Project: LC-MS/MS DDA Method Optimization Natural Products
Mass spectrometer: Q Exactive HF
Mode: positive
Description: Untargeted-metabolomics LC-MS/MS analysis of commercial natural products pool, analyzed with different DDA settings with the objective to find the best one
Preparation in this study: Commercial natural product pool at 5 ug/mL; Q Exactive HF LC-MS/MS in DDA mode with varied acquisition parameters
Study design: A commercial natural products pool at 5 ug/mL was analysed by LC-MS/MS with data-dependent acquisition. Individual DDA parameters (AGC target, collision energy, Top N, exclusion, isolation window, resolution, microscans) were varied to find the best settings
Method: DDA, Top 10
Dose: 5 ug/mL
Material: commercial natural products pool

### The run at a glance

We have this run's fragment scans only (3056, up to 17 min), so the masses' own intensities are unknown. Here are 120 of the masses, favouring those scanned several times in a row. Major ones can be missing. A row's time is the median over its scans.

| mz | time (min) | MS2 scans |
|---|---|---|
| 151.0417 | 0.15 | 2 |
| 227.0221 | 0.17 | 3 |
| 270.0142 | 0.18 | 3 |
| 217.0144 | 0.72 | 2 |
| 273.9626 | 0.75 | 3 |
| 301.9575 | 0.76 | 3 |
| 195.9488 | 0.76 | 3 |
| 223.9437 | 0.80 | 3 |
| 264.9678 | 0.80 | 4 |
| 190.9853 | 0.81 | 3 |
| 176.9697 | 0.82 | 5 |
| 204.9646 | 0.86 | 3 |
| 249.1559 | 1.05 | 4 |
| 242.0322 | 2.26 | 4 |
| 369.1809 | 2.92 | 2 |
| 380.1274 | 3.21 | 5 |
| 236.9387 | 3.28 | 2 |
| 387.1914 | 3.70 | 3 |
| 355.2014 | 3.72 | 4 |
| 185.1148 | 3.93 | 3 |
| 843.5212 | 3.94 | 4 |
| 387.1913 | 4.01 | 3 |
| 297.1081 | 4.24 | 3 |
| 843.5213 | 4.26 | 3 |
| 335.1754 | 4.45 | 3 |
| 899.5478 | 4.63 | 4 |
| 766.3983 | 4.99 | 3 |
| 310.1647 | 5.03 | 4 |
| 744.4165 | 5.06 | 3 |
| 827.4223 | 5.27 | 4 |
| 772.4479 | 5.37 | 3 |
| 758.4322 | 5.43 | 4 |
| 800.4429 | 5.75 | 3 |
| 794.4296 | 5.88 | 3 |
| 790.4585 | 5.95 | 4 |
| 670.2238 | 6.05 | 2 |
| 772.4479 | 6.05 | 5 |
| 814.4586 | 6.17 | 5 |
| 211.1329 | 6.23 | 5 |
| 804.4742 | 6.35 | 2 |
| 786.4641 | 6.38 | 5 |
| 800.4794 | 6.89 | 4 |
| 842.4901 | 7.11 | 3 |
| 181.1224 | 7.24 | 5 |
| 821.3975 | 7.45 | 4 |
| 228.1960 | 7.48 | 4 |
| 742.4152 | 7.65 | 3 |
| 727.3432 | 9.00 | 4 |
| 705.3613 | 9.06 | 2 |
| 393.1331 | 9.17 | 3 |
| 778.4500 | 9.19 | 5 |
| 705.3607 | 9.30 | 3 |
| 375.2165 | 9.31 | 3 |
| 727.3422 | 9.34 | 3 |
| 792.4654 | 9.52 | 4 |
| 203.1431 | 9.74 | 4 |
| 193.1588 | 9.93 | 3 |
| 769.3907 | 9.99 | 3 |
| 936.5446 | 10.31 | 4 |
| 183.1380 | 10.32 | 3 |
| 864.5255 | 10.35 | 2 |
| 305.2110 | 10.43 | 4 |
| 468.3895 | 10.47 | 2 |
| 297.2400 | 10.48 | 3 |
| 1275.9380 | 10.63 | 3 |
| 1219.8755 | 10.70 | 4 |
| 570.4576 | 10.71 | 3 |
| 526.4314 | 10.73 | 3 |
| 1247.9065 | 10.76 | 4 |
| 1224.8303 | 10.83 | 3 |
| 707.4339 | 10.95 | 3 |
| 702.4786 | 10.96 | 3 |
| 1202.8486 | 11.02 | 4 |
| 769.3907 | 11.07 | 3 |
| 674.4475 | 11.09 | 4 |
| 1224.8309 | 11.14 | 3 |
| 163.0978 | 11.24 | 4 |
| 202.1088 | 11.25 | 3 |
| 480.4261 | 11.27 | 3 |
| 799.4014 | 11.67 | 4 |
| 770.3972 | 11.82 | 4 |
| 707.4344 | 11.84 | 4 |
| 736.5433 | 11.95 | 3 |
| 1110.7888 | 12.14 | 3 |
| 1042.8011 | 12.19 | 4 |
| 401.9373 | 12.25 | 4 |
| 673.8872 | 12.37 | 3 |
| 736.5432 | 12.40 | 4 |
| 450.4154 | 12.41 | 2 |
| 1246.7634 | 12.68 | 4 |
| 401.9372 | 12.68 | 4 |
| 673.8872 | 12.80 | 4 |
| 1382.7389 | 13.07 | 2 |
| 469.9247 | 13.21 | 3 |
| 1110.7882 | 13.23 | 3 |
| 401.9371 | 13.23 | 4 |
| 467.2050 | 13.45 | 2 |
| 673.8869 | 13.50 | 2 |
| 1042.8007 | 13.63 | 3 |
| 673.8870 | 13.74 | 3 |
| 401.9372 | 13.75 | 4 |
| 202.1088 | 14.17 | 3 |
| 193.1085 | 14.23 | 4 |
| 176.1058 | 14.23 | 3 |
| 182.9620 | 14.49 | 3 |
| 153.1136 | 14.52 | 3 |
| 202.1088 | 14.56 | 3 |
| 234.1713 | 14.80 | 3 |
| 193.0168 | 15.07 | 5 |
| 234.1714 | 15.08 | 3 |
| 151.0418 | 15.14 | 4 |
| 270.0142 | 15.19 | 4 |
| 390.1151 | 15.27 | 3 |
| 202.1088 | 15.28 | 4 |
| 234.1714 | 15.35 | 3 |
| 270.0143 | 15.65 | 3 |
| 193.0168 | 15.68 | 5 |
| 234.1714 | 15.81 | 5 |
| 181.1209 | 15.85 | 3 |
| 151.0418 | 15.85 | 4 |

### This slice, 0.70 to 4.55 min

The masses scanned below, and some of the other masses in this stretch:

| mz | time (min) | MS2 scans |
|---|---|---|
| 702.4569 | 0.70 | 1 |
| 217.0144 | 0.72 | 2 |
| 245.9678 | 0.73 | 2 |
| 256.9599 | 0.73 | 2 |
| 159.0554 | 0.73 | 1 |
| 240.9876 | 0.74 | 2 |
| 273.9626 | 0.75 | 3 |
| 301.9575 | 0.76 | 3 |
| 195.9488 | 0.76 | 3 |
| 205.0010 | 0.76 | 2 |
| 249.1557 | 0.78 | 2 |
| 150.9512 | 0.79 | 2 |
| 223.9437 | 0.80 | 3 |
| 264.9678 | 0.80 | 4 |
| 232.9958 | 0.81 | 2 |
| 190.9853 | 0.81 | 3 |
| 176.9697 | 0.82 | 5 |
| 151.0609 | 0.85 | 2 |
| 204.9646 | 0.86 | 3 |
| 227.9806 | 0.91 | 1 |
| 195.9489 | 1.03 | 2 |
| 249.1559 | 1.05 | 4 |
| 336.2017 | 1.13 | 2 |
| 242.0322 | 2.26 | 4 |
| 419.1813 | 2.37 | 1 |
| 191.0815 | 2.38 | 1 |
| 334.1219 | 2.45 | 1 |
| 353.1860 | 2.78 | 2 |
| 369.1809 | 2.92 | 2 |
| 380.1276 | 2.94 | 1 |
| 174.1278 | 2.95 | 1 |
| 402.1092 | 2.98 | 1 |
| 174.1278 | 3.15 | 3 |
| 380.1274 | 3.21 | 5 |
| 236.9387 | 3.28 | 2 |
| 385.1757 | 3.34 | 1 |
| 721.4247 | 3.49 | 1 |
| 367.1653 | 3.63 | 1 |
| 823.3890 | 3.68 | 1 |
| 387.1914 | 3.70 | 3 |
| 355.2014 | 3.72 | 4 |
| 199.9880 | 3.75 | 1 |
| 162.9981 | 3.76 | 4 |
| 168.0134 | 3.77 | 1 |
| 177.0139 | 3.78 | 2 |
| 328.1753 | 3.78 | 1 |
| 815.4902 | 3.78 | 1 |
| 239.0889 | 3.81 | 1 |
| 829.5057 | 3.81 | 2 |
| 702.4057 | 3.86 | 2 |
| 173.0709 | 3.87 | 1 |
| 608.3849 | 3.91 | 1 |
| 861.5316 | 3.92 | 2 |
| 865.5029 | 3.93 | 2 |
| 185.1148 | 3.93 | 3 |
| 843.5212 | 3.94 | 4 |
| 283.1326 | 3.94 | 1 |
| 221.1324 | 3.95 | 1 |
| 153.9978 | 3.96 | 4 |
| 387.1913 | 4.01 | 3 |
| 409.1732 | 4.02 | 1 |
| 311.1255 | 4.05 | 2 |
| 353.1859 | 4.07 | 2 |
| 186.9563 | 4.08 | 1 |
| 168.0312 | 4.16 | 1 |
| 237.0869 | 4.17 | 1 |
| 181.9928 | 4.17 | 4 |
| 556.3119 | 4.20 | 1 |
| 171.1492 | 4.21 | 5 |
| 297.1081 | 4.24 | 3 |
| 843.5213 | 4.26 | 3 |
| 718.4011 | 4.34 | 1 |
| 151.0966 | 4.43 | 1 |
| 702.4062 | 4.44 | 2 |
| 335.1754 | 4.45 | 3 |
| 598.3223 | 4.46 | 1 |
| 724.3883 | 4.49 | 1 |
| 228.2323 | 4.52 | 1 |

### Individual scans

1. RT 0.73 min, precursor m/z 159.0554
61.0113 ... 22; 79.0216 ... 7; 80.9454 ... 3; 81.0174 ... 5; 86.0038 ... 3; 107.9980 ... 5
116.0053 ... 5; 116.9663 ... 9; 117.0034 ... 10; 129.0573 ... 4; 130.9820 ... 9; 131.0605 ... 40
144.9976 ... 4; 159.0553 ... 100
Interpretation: Best ion formula, uncertain: C9H7N2O+.

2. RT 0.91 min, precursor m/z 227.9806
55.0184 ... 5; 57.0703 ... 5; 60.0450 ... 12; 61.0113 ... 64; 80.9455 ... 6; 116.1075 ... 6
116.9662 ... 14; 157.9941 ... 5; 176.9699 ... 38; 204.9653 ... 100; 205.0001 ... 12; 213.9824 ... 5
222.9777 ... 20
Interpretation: Reads as inorganic or metal-containing ion.

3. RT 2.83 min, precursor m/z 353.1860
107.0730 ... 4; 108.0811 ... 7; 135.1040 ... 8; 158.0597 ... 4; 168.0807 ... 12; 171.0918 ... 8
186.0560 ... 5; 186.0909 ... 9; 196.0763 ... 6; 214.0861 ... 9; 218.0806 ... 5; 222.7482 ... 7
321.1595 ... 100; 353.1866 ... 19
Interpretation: Ion formula C21H25N2O3+; adduct and structure open.
Assigned peaks: 108.0811: C7H10N+ | 168.0807: C12H10N+ loss of C9H15NO3 | 171.0918: C11H11N2+ loss of C10H14O3 | 186.0560: C11H8NO2+ loss of C10H17NO | 186.0909: C12H12NO+ loss of C9H13NO2 | 196.0763: C13H10NO+ loss of C8H15NO2 | 214.0861: C13H12NO2+ loss of C8H13NO | 218.0806: C12H12NO3+ loss of C9H13N | 321.1595: C20H21N2O2+ loss of CH4O | 353.1866: C21H25N2O3+ precursor

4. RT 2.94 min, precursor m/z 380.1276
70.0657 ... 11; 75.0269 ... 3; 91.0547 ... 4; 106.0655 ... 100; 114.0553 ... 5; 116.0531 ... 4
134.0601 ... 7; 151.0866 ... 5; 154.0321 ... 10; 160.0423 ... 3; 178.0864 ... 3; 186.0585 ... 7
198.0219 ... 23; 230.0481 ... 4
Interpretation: Ion C17H22N3O5S+, likely [M+H]+ of C17H21N3O5S; structure open. Class: Carboxylic acids and derivatives.
Ranked candidates for C17H21N3O5S [M+H]+: 0.07 COC(=O)C(NC(=O)C(N)c1ccccc1)C1NC(C(=O)O)=C(C)CS1 (in silico) | 0.06 COC1(NC(=O)C(N)c2ccccc2)C(=O)N2C(C(=O)O)C(C)(C)SC21 | 0.87 none of these
Assigned peaks: 70.0657: C4H8N+ | 91.0547: C7H7+ | 106.0655: C7H8N+ | 114.0553: C5H8NO2+ | 134.0601: C8H8NO+ | 151.0866: C8H11N2O+ | 154.0321: C7H8NOS+ | 186.0585: C8H12NO2S+ loss of C9H10N2O3 | 198.0219: C8H8NO3S+ loss of C9H14N2O2

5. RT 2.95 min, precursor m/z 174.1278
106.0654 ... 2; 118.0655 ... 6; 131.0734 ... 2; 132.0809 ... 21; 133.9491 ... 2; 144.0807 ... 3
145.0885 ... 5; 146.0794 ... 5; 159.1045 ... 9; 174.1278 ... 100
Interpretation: 2,2,4-Trimethyl-1,2-dihydroquinoline, C12H15N, [M+H]+, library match (level 2). SMILES CC1=CC(C)(C)Nc2ccccc21. Belongs to Organoheterocyclic compounds > Quinolines and derivatives.
Assigned peaks: 118.0655: C8H8N+ loss of C4H8 | 132.0809: C9H10N+ loss of C3H6 | 144.0807: C10H10N+ loss of C2H6 | 145.0885: C10H11N+• | 159.1045: C11H13N+• | 174.1278: C12H16N+ precursor

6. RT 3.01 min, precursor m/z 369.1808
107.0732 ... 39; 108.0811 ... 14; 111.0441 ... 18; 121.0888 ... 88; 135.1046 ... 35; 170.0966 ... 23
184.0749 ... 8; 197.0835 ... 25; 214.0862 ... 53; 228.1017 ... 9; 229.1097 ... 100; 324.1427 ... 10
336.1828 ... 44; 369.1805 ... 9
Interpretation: Ion formula C21H25N2O4+; adduct and structure open.
Assigned peaks: 107.0732: C7H9N+• | 108.0811: C7H10N+ | 111.0441: C6H7O2+ | 121.0888: C8H11N+• | 135.1046: C9H13N+• | 170.0966: C12H12N+ loss of C9H13NO4 | 197.0835: C13H11NO+• | 214.0862: C13H12NO2+ loss of C8H13NO2 | 228.1017: C14H14NO2+ loss of C7H11NO2 | 229.1097: C14H15NO2+• | 369.1805: C21H25N2O4+ precursor

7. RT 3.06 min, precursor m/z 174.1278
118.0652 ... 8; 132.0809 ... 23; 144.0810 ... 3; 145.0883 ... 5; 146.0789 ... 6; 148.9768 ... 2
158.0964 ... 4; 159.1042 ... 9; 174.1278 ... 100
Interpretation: Putatively 2,2,4-Trimethyl-1,2-dihydroquinoline (C12H15N, [M+H]+): CC1=CC(C)(C)Nc2ccccc21. Class: Quinolines and derivatives.
Assigned peaks: 118.0652: C8H8N+ loss of C4H8 | 132.0809: C9H10N+ loss of C3H6 | 144.0810: C10H10N+ loss of C2H6 | 145.0883: C10H11N+• | 158.0964: C11H12N+ loss of CH4 | 159.1042: C11H13N+• | 174.1278: C12H16N+ precursor

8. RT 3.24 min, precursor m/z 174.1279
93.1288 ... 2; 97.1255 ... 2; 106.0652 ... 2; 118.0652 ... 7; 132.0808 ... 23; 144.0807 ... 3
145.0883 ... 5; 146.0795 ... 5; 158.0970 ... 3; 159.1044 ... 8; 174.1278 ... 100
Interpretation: Likely 2,2,4-Trimethyl-1,2-dihydroquinoline, CC1=CC(C)(C)Nc2ccccc21 (C12H15N, [M+H]+).
Ranked candidates for C12H15N [M+H]+: 0.88 2,2,4-Trimethyl-1,2-dihydroquinoline, CC1=CC(C)(C)Nc2ccccc21 | 0.12 none of these
Assigned peaks: 106.0652: C7H8N+ loss of C5H8 | 118.0652: C8H8N+ loss of C4H8 | 132.0808: C9H10N+ loss of C3H6 | 144.0807: C10H10N+ loss of C2H6 | 145.0883: C10H11N+• | 158.0970: C11H12N+ loss of CH4 | 159.1044: C11H13N+• | 174.1278: C12H16N+ precursor

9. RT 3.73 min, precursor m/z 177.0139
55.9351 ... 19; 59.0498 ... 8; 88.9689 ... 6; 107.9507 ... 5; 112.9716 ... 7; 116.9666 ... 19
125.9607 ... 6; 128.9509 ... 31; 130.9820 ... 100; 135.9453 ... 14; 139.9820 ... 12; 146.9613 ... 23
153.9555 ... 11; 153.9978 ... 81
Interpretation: Reads as inorganic or metal-containing ion.

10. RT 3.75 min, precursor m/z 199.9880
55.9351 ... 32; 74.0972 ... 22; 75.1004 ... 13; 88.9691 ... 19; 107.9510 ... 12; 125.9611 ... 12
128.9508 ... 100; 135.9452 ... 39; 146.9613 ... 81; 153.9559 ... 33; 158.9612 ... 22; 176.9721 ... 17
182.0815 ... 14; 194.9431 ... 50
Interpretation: Reads as inorganic or metal-containing ion.

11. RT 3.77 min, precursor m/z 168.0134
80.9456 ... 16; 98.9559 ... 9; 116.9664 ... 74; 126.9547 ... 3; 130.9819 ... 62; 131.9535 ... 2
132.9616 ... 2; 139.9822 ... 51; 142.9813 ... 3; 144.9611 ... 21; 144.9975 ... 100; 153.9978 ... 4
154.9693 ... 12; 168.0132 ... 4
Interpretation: Reads as inorganic or metal-containing ion.

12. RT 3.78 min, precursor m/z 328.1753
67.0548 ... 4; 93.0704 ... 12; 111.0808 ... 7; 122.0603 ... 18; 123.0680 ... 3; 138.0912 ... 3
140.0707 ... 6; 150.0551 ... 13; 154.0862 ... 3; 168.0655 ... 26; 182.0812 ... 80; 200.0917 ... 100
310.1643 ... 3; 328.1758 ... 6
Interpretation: Tentatively COC(=O)C1(C(O)C2C=CCCC2)NC(=O)C(CCO)C1(C)O (C16H25NO6, [M+H]+). Class: Carboxylic acids and derivatives.
Ranked candidates for C16H25NO6 [M+H]+: 0.53 COC(=O)C1(C(O)C2C=CCCC2)NC(=O)C(CCO)C1(C)O | 0.47 none of these
Assigned peaks: 67.0548: C5H7+ | 93.0704: C7H9+ | 111.0808: C7H11O+ | 122.0603: C7H8NO+ | 140.0707: C7H10NO2+ loss of C9H16O4 | 150.0551: C8H8NO2+ loss of C8H18O4 | 168.0655: C8H10NO3+ loss of C8H16O3 | 182.0812: C9H12NO3+ loss of C7H14O3 | 200.0917: C9H14NO4+ loss of C7H12O2 | 328.1758: C16H26NO6+ precursor

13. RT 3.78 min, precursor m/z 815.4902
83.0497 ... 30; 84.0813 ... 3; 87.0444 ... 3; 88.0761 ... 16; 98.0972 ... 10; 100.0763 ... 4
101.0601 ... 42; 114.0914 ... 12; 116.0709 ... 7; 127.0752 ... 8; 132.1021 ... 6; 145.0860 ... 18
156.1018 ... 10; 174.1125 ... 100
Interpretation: Tentatively COC1C(O)CC(=O)OC(C)CC=CC=CC(OC2CCC(N)C(C)O2)C(C)CC(CC=O)C1OC1OC(C)C(OC2CC(C)(O)C(O)C(C)O2)C(N(C)C)C1O (C41H70N2O14, [M+H]+). Class: Organooxygen compounds.
Ranked candidates for C41H70N2O14 [M+H]+: 0.60 COC1C(O)CC(=O)OC(C)CC=CC=CC(OC2CCC(N)C(C)O2)C(C)CC(CC=O)C1OC1OC(C)C(OC2CC(C)(O)C(O)C(C)O2)C(N(C)C)C1O | 0.40 none of these
Assigned peaks: 83.0497: C5H7O+ | 88.0761: C4H10NO+ | 98.0972: C6H12N+ | 101.0601: C5H9O2+ | 114.0914: C6H12NO+ | 116.0709: C5H10NO2+ | 127.0752: C7H11O2+ | 132.1021: C6H14NO2+ | 145.0860: C7H13O3+ | 156.1018: C8H14NO2+ | 174.1125: C8H16NO3+

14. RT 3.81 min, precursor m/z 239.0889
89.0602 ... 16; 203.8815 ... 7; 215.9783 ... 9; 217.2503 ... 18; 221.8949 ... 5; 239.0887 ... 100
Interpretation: Ion formula C10H16NaO5+; adduct and structure open. Another ion of the same compound would help confirm this.

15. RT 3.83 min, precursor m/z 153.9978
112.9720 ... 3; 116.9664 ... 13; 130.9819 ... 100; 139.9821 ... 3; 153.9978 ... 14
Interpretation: Reads as inorganic or metal-containing ion.

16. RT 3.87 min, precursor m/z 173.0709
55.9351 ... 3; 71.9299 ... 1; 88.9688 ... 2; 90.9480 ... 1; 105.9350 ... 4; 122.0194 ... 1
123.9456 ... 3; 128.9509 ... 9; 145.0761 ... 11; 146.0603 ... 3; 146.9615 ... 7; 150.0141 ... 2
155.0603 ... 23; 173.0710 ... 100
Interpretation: Ion C10H9N2O+, likely [M+H]+ of C10H8N2O; structure open.
Assigned peaks: 145.0761: C9H9N2+ loss of CO | 146.0603: C9H8NO+ loss of HCN | 155.0603: C10H7N2+ loss of H2O | 173.0710: C10H9N2O+ precursor

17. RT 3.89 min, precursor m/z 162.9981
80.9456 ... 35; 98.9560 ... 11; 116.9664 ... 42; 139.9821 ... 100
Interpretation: Reads as inorganic or metal-containing ion.

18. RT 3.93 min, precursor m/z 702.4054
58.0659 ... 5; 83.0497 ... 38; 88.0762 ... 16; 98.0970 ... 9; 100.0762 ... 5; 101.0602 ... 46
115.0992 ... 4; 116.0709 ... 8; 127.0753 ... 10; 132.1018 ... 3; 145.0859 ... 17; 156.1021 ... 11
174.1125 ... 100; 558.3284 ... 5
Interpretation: Likely Turimycin, COC1C(O)CC(=O)OC(C)CC=CC=CC(O)C(C)CC(CC=O)C1OC1OC(C)C(OC2CC(C)(O)C(O)C(C)O2)C(N(C)C)C1O (C35H59NO13, [M+H]+). Class: Organooxygen compounds.
Ranked candidates for C35H59NO13 [M+H]+: 0.78 Turimycin, COC1C(O)CC(=O)OC(C)CC=CC=CC(O)C(C)CC(CC=O)C1OC1OC(C)C(OC2CC(C)(O)C(O)C(C)O2)C(N(C)C)C1O | 0.22 none of these
Assigned peaks: 58.0659: C3H8N+ | 83.0497: C5H7O+ | 88.0762: C4H10NO+ | 98.0970: C6H12N+ | 100.0762: C5H10NO+ | 101.0602: C5H9O2+ | 116.0709: C5H10NO2+ | 127.0753: C7H11O2+ | 145.0859: C7H13O3+ | 156.1021: C8H14NO2+ | 174.1125: C8H16NO3+ | 558.3284: C28H48NO10+ loss of C7H12O3

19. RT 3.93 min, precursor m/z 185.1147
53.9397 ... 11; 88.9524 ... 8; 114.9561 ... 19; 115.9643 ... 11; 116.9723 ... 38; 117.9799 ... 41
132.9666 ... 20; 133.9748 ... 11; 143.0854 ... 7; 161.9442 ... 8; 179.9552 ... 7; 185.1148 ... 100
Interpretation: Reads as inorganic or metal-containing ion.

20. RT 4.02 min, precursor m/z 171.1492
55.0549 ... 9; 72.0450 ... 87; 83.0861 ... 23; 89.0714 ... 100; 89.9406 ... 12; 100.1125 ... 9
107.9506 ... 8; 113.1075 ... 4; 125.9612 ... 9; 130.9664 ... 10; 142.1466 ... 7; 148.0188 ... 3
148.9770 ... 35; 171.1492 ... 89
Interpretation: Ion C9H19N2O+, likely [M+H]+ of C9H18N2O; structure open.
Ranked candidates for C9H18N2O [M+H]+: 0.49 3-Cyclohexyl-1,1-dimethylurea, CN(C)C(=O)NC1CCCCC1 | 0.51 none of these
Assigned peaks: 55.0549: C4H7+ loss of C5H12N2O | 72.0450: C3H6NO+ loss of C6H13N | 83.0861: C6H11+ loss of C3H8N2O | 89.0714: C3H9N2O+ loss of C6H10 | 100.1125: C6H14N+ loss of C3H5NO | 113.1075: C6H13N2+ loss of C3H6O | 171.1492: C9H19N2O+ precursor

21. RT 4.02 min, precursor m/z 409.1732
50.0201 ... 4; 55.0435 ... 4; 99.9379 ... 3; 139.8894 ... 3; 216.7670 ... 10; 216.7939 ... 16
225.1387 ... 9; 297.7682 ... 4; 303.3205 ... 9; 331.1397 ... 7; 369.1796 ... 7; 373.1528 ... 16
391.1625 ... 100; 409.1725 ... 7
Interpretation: Best ion formula, uncertain: C21H26N2NaO5+.
Assigned peaks: 225.1387: C15H17N2+ loss of C6H9NaO5 | 391.1625: C21H24N2NaO4+ loss of H2O | 409.1725: C21H26N2NaO5+ precursor

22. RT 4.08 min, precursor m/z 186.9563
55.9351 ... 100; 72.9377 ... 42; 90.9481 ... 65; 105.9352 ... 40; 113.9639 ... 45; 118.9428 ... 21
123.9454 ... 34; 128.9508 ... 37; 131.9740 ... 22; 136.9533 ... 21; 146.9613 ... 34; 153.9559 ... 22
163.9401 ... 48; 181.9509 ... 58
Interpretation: Reads as inorganic or metal-containing ion.

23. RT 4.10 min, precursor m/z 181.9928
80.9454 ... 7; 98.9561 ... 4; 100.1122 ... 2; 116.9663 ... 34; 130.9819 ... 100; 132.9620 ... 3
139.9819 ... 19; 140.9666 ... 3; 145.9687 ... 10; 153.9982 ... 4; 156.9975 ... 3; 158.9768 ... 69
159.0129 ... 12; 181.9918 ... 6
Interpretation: Reads as inorganic or metal-containing ion.

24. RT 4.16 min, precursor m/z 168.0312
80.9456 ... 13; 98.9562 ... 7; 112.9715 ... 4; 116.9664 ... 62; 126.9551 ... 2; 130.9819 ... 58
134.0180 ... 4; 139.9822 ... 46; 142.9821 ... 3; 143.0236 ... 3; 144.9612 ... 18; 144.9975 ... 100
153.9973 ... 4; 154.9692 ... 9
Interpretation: Reads as inorganic or metal-containing ion.

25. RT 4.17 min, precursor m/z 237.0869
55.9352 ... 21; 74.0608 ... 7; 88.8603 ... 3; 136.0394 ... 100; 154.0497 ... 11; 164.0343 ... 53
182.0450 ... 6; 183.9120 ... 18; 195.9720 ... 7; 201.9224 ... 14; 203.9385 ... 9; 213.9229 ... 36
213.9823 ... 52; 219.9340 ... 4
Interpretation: Best ion formula, uncertain: C11H13N2O4+.
Assigned peaks: 74.0608: C3H8NO+ loss of C8H5NO3 | 136.0394: C7H6NO2+ loss of C4H7NO2 | 154.0497: C7H8NO3+ loss of C4H5NO | 164.0343: C8H6NO3+ loss of C3H7NO | 182.0450: C8H8NO4+ loss of C3H5N

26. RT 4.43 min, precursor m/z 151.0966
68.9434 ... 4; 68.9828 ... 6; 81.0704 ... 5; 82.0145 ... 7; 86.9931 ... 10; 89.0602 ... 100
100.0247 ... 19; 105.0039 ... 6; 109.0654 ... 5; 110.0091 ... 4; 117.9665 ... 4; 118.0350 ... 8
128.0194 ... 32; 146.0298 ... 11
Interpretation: Likely Triethylene glycol, OCCOCCOCCO (C6H14O4, [M+H]+). Class: Organooxygen compounds.
Ranked candidates for C6H14O4 [M+H]+: 0.79 Triethylene glycol, OCCOCCOCCO | 0.21 none of these
Assigned peaks: 89.0602: C4H9O2+ loss of C2H6O2

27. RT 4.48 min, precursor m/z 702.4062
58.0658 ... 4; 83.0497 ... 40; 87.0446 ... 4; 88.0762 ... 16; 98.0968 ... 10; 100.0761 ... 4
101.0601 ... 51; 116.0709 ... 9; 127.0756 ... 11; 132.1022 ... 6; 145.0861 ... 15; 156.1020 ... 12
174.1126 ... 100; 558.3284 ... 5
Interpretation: Likely Turimycin, COC1C(O)CC(=O)OC(C)CC=CC=CC(O)C(C)CC(CC=O)C1OC1OC(C)C(OC2CC(C)(O)C(O)C(C)O2)C(N(C)C)C1O (C35H59NO13, [M+H]+). Class: Organooxygen compounds.
Ranked candidates for C35H59NO13 [M+H]+: 0.78 Turimycin, COC1C(O)CC(=O)OC(C)CC=CC=CC(O)C(C)CC(CC=O)C1OC1OC(C)C(OC2CC(C)(O)C(O)C(C)O2)C(N(C)C)C1O | 0.22 none of these
Assigned peaks: 83.0497: C5H7O+ | 87.0446: C4H7O2+ | 88.0762: C4H10NO+ | 98.0968: C6H12N+ | 100.0761: C5H10NO+ | 101.0601: C5H9O2+ | 116.0709: C5H10NO2+ | 127.0756: C7H11O2+ | 132.1022: C6H14NO2+ | 145.0861: C7H13O3+ | 156.1020: C8H14NO2+ | 174.1126: C8H16NO3+ | 558.3284: C28H48NO10+ loss of C7H12O3

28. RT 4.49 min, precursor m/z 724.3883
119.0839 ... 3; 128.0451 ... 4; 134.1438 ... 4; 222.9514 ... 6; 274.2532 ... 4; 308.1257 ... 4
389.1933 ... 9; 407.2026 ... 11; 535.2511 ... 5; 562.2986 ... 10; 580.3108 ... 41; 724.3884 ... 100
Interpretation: Appears at about the same time as scan 27, and together they fit one molecule, C35H59NO13, as [M+H]+ there and [M+Na]+ here. Tentatively Turimycin, COC1C(O)CC(=O)OC(C)CC=CC=CC(O)C(C)CC(CC=O)C1OC1OC(C)C(OC2CC(C)(O)C(O)C(C)O2)C(N(C)C)C1O (C35H59NO13, [M+Na]+).
Ranked candidates for C35H59NO13 [M+Na]+: 0.65 Turimycin, COC1C(O)CC(=O)OC(C)CC=CC=CC(O)C(C)CC(CC=O)C1OC1OC(C)C(OC2CC(C)(O)C(O)C(C)O2)C(N(C)C)C1O | 0.03 COC1C(O)CC(=O)OC(C)CC=CC=CC(O)C(C)CC(C(C)=O)C1OC1OC(C)C(OC2CC(C)(O)C(O)C(C)O2)C(N(C)C)C1O | 0.32 none of these
Assigned peaks: 274.2532: C19H32N+ | 389.1933: C20H30NaO6+ | 535.2511: C26H40NaO10+ loss of C9H19NO3 | 562.2986: C28H45NNaO9+ loss of C7H14O4 | 724.3884: C35H59NNaO13+ precursor

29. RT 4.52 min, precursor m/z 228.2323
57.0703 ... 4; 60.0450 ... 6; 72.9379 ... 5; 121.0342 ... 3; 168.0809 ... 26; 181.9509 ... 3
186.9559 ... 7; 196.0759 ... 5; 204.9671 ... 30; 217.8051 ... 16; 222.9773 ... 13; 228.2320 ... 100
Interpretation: Best ion formula, uncertain: C14H30NO+.

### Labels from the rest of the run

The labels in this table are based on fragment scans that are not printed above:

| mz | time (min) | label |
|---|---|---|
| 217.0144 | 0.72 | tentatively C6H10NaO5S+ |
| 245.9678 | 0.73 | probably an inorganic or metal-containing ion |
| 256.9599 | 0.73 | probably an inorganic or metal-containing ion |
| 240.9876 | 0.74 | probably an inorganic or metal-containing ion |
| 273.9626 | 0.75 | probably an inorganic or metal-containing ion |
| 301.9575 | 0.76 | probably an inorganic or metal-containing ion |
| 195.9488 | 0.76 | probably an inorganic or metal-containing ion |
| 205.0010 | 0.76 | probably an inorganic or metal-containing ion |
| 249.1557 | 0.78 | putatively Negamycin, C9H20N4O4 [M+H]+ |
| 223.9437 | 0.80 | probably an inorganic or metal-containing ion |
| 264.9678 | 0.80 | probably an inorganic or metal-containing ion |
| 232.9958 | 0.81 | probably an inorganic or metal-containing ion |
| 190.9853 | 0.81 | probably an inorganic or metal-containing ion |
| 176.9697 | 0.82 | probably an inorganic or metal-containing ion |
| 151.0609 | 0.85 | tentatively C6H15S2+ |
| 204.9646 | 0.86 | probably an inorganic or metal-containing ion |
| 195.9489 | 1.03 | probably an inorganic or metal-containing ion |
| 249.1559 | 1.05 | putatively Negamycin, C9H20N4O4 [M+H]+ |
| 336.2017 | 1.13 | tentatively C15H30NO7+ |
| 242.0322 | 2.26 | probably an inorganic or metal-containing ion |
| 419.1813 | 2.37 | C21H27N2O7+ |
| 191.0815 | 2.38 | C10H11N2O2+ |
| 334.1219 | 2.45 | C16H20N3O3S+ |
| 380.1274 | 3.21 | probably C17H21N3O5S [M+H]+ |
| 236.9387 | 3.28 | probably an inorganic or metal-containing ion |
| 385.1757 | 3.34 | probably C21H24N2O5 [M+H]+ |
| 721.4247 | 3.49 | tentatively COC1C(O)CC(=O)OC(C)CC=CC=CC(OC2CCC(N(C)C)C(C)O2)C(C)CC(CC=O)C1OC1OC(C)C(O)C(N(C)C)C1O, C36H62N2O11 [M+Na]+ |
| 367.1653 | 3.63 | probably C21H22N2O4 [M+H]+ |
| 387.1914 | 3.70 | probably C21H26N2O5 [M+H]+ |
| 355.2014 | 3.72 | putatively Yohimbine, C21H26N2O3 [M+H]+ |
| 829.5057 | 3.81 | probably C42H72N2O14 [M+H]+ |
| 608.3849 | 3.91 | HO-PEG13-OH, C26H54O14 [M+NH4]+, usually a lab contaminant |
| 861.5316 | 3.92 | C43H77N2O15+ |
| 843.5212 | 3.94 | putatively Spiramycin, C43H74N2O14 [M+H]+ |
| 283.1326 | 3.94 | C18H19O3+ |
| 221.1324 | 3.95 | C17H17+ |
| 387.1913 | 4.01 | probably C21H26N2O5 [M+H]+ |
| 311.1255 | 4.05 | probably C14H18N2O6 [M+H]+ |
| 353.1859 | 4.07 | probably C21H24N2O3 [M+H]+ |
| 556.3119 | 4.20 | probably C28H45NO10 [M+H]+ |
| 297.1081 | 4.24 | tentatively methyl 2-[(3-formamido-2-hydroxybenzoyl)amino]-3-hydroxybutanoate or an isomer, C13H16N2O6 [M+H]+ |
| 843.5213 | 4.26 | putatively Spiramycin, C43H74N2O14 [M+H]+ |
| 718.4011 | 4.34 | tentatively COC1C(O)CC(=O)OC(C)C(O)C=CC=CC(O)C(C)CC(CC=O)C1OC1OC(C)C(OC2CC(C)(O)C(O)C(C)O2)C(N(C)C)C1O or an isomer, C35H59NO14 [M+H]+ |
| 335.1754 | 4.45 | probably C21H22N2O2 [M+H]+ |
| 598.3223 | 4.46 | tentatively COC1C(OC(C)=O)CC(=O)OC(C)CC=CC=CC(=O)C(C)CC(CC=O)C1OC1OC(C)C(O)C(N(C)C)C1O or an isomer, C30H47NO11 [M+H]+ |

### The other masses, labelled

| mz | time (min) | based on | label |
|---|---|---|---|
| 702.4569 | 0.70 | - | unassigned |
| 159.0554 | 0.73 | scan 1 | tentatively C9H7N2O+ |
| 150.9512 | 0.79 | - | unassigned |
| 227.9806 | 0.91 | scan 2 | probably an inorganic or metal-containing ion |
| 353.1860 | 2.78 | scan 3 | C21H25N2O3+ |
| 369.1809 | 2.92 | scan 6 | C21H25N2O4+ |
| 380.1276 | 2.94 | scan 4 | probably C17H21N3O5S [M+H]+ |
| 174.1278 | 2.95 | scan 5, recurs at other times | putatively 2,2,4-Trimethyl-1,2-dihydroquinoline, C12H15N [M+H]+, usually a lab contaminant (perhaps background, or a peak's tail) |
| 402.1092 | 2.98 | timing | probably [M+Na]+ of the molecule that gives 380.1276 (C17H21N3O5S) |
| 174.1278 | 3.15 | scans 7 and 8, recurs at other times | putatively 2,2,4-Trimethyl-1,2-dihydroquinoline, C12H15N [M+H]+, usually a lab contaminant (perhaps background, or a peak's tail) |
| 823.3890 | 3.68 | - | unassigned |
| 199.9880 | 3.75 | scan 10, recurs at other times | probably an inorganic or metal-containing ion (perhaps background, or a peak's tail) |
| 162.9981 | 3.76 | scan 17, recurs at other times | probably an inorganic or metal-containing ion (perhaps background, or a peak's tail) |
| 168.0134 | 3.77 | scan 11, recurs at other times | probably an inorganic or metal-containing ion (perhaps background, or a peak's tail) |
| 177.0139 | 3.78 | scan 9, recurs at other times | probably an inorganic or metal-containing ion (perhaps background, or a peak's tail) |
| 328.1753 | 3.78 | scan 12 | tentatively COC(=O)C1(C(O)C2C=CCCC2)NC(=O)C(CCO)C1(C)O, C16H25NO6 [M+H]+ |
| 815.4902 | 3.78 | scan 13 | tentatively COC1C(O)CC(=O)OC(C)CC=CC=CC(OC2CCC(N)C(C)O2)C(C)CC(CC=O)C1OC1OC(C)C(OC2CC(C)(O)C(O)C(C)O2)C(N(C)C)C1O, C41H70N2O14 [M+H]+ |
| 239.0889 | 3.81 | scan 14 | probably C10H16NaO5+ |
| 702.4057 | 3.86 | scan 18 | likely Turimycin, C35H59NO13 [M+H]+ |
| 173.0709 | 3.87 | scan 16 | probably C10H8N2O [M+H]+ |
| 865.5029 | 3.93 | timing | probably [M+Na]+ of the molecule that gives 843.5212 (putatively Spiramycin) |
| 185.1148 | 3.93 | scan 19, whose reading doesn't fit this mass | unassigned |
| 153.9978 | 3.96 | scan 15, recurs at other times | probably an inorganic or metal-containing ion (perhaps background, or a peak's tail) |
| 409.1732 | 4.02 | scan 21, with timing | probably [M+Na]+ of the molecule that gives 387.1913 (C21H26N2O5) |
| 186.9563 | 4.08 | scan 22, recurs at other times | probably an inorganic or metal-containing ion (perhaps background, or a peak's tail) |
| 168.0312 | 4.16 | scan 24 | probably an inorganic or metal-containing ion |
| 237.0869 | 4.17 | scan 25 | tentatively C11H13N2O4+ |
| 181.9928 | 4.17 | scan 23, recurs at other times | probably an inorganic or metal-containing ion (perhaps background, or a peak's tail) |
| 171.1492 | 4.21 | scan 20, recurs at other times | probably C9H18N2O [M+H]+ (perhaps background, or a peak's tail) |
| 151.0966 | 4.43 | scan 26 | likely Triethylene glycol, C6H14O4 [M+H]+, usually a lab contaminant |
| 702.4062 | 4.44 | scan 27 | likely Turimycin, C35H59NO13 [M+H]+ |
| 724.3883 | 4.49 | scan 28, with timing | probably [M+Na]+ of the molecule that gives 702.4062 (likely Turimycin) |
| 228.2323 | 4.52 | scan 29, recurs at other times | tentatively C14H30NO+ (perhaps background, or a peak's tail) |

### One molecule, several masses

- At 2.94 min, 2 masses probably come from one molecule, C17H21N3O5S: 380.1276 [M+H]+ and 402.1092 [M+Na]+.
- At 3.94 min, 2 masses probably come from one molecule, putatively Spiramycin (C43H74N2O14): 843.5212 [M+H]+ and 865.5029 [M+Na]+.
- At 4.01 min, 2 masses probably come from one molecule, C21H26N2O5: 387.1913 [M+H]+ and 409.1732 [M+Na]+.
- At 4.44 min, 2 masses probably come from one molecule, likely Turimycin (C35H59NO13): 702.4062 [M+H]+ and 724.3883 [M+Na]+.